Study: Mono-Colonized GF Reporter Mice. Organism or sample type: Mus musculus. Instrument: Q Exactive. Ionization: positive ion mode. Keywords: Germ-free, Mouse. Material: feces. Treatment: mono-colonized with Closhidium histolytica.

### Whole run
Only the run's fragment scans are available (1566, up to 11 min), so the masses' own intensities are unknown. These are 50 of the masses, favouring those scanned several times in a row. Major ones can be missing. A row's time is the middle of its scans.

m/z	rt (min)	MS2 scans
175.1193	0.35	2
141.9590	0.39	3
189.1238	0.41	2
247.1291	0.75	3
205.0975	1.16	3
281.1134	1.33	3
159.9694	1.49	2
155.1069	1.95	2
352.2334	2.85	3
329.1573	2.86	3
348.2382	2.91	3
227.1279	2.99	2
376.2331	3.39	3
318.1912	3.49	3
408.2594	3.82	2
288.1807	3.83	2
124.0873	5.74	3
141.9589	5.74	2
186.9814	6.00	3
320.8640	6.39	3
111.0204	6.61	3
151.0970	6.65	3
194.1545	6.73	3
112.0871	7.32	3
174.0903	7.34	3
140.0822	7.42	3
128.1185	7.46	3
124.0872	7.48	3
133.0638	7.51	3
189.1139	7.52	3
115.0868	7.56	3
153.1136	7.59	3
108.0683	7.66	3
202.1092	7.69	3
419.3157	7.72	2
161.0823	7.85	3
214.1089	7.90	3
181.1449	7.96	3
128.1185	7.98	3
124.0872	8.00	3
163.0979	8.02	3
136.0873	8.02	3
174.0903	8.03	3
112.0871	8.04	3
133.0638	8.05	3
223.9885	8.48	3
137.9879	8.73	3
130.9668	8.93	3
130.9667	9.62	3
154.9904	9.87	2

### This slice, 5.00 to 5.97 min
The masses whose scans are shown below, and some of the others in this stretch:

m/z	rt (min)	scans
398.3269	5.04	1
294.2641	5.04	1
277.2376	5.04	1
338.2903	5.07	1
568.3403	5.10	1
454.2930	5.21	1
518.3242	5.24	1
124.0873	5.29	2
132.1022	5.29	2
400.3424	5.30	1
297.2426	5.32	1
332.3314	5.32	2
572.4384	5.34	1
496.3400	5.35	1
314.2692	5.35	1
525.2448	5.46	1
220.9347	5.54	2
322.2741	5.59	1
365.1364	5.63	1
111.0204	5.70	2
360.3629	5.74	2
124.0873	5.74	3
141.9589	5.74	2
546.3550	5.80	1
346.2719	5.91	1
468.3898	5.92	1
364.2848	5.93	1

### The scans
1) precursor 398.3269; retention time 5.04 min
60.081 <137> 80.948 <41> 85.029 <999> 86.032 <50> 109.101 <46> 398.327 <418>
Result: acylcarnitine; CAR 16:1; C23H43NO4; [M+H]+. Double-bond position and branching are not determined.
Annotated peaks: 60.081 C3H10N+; 85.029 C4H5O2+; 109.101 C8H13+; 398.327 C23H44NO4+ precursor

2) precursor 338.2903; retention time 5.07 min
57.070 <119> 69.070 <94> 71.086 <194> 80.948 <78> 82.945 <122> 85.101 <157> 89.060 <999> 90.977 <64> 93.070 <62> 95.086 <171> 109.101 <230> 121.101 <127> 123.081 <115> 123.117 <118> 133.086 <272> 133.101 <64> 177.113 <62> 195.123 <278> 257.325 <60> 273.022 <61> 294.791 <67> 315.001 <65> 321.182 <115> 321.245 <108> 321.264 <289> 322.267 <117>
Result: Likely formula C17H36O5 ([M+NH4]+, ion C17H40NO5+).
Annotated peaks: 57.070 C4H9+; 69.070 C5H9+; 71.086 C5H11+; 85.101 C6H13+; 93.070 C7H9+; 95.086 C7H11+; 109.101 C8H13+; 121.101 C9H13+; 123.081 C8H11O+; 123.117 C9H15+; 133.101 C10H13+; 195.123 C8H19O5+; 321.264 C17H37O5+ loss of NH3
Possible structures for C17H36O5 [M+NH4]+ (probability): 0.29 2-[2-[2-(2-nonoxyethoxy)ethoxy]ethoxy]ethanol, CCCCCCCCCOCCOCCOCCOCCO; 0.18 2-[2-[2-[2-(7-methyloctoxy)ethoxy]ethoxy]ethoxy]ethanol, CC(C)CCCCCCOCCOCCOCCOCCO; 0.09 2-[2-[2-[2-(6-methyloctoxy)ethoxy]ethoxy]ethoxy]ethanol, CCC(C)CCCCCOCCOCCOCCOCCO; 0.44 not listed

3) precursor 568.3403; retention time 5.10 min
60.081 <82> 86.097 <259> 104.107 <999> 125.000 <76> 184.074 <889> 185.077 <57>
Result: [M+H]+ of LPC 22:6, C30H50NO7P (rule-based lipid annotation).
Annotated peaks: 60.081 C3H10N+; 86.097 C5H12N+; 104.107 C5H14NO+; 125.000 C2H6O4P+; 184.074 C5H15NO4P+

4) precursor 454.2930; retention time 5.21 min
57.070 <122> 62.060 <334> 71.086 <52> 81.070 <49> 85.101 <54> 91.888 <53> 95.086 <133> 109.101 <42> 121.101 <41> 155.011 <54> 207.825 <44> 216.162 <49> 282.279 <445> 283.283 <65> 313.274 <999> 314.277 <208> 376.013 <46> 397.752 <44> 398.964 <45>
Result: [M+H]+ of LPE 16:0, C21H44NO7P (rule-based lipid annotation).
Annotated peaks: 57.070 C4H9+; 62.060 C2H8NO+; 71.086 C5H11+; 81.070 C6H9+; 85.101 C6H13+; 95.086 C7H11+; 109.101 C8H13+; 121.101 C9H13+; 155.011 C3H8O5P+; 282.279 C18H36NO+; 313.274 C19H37O3+

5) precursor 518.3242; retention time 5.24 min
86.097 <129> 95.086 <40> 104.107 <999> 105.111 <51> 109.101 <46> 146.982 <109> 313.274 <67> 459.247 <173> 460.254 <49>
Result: C24H50NO7P, [M+Na]+: LPC 16:0 or an isomer (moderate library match). The spectrum gives chain length, not branching or attachment site.
Annotated peaks: 86.097 C5H12N+; 95.086 C7H11+; 104.107 C5H14NO+; 146.982 C2H5NaO4P+; 313.274 C19H37O3+; 459.247 C21H41NaO7P+ loss of C3H9N

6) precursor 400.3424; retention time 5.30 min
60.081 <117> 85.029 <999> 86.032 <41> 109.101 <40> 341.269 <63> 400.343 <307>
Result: The ion is C23H46NO4+.
Annotated peaks: 60.081 C3H10N+; 85.029 C4H5O2+; 109.101 C8H13+; 341.269 C20H37O4+ loss of C3H9N; 400.343 C23H46NO4+ precursor

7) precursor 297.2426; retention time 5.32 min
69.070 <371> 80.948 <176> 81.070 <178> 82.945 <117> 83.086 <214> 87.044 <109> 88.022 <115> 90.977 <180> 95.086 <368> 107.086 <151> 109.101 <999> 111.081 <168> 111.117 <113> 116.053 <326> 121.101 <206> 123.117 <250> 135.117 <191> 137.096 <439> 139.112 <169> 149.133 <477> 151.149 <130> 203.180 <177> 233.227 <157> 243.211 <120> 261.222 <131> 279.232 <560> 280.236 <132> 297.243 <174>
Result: The ion is C18H33O3+.
Annotated peaks: 69.070 C5H9+; 81.070 C6H9+; 83.086 C6H11+; 87.044 C4H7O2+; 95.086 C7H11+; 107.086 C8H11+; 109.101 C8H13+; 111.081 C7H11O+; 111.117 C8H15+; 121.101 C9H13+; 123.117 C9H15+; 135.117 C10H15+; 137.096 C9H13O+; 139.112 C9H15O+; 149.133 C11H17+; 151.149 C11H19+; 203.180 C15H23+; 233.227 C17H29+ loss of CH2O2 + H2O; 243.211 C18H27+ loss of 3 H2O; 261.222 C18H29O+ loss of 2 H2O; 279.232 C18H31O2+ loss of H2O; 297.243 C18H33O3+ precursor

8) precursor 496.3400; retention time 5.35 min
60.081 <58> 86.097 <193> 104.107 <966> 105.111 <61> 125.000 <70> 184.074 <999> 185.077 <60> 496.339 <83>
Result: Level 3: LPC 16:0 | C24H50NO7P | [M+H]+. Branching and the place of the chain on the backbone are not determined.
Annotated peaks: 60.081 C3H10N+; 86.097 C5H12N+; 104.107 C5H14NO+; 125.000 C2H6O4P+; 184.074 C5H15NO4P+; 496.339 C24H51NO7P+ precursor

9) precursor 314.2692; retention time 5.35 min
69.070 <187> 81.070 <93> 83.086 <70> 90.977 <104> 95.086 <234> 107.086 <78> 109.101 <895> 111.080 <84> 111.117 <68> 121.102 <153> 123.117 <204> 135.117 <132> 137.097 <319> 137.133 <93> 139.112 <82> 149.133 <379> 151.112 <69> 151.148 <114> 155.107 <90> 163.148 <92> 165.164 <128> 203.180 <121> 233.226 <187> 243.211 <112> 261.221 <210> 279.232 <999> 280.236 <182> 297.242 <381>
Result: The ion is C18H36NO3+.
Annotated peaks: 69.070 C5H9+; 81.070 C6H9+; 83.086 C6H11+; 95.086 C7H11+; 107.086 C8H11+; 109.101 C8H13+; 111.080 C7H11O+; 111.117 C8H15+; 121.102 C9H13+; 123.117 C9H15+; 135.117 C10H15+; 137.097 C9H13O+; 137.133 C10H17+; 139.112 C9H15O+; 149.133 C11H17+; 151.112 C10H15O+; 151.148 C11H19+; 155.107 C9H15O2+; 163.148 C12H19+; 165.164 C12H21+; 203.180 C15H23+; 233.226 C17H29+; 243.211 C18H27+; 261.221 C18H29O+ loss of 2 H2O + NH3; 279.232 C18H31O2+ loss of H2O + NH3; 297.242 C18H33O3+ loss of NH3

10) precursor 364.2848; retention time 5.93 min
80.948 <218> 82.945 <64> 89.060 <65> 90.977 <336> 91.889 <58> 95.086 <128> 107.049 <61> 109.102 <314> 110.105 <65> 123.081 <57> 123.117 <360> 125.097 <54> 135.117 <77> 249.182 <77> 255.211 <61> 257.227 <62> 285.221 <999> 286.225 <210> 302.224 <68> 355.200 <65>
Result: Likely formula C22H34O3 ([M+NH4]+, ion C22H38NO3+).
Annotated peaks: 95.086 C7H11+; 107.049 C7H7O+; 109.102 C8H13+; 123.081 C8H11O+; 123.117 C9H15+; 125.097 C8H13O+; 135.117 C10H15+; 255.211 C19H27+; 257.227 C19H29+; 285.221 C20H29O+

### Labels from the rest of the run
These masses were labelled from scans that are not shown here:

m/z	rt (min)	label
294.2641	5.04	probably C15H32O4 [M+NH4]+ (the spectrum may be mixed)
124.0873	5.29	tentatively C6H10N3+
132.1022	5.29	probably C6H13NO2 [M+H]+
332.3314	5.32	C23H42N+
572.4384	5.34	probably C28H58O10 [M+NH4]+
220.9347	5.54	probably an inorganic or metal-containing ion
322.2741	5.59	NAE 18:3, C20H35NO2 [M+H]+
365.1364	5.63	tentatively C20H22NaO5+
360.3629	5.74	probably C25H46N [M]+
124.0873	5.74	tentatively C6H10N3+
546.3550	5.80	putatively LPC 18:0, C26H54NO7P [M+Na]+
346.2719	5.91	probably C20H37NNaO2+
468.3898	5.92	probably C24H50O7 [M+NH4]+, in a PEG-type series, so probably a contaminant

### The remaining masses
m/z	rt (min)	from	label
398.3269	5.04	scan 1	CAR 16:1, C23H43NO4 [M+H]+
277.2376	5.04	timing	probably [M+H]+ of the molecule that gives 294.2641 (C15H32O4)
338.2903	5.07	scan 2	probably C17H36O5 [M+NH4]+
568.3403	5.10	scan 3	LPC 22:6, C30H50NO7P [M+H]+
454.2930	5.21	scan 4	LPE 16:0, C21H44NO7P [M+H]+
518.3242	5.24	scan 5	tentatively LPC 16:0 or an isomer, C24H50NO7P [M+Na]+
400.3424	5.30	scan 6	C23H46NO4+
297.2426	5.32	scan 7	C18H33O3+
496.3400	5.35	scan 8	LPC 16:0, C24H50NO7P [M+H]+
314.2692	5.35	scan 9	C18H36NO3+
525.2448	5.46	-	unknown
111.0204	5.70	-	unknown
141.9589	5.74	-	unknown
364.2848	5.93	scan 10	probably C22H34O3 [M+NH4]+

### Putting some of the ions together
- At 5.04 min, 2 masses probably come from one molecule, C15H32O4: 294.2641 [M+NH4]+ and 277.2376 [M+H]+.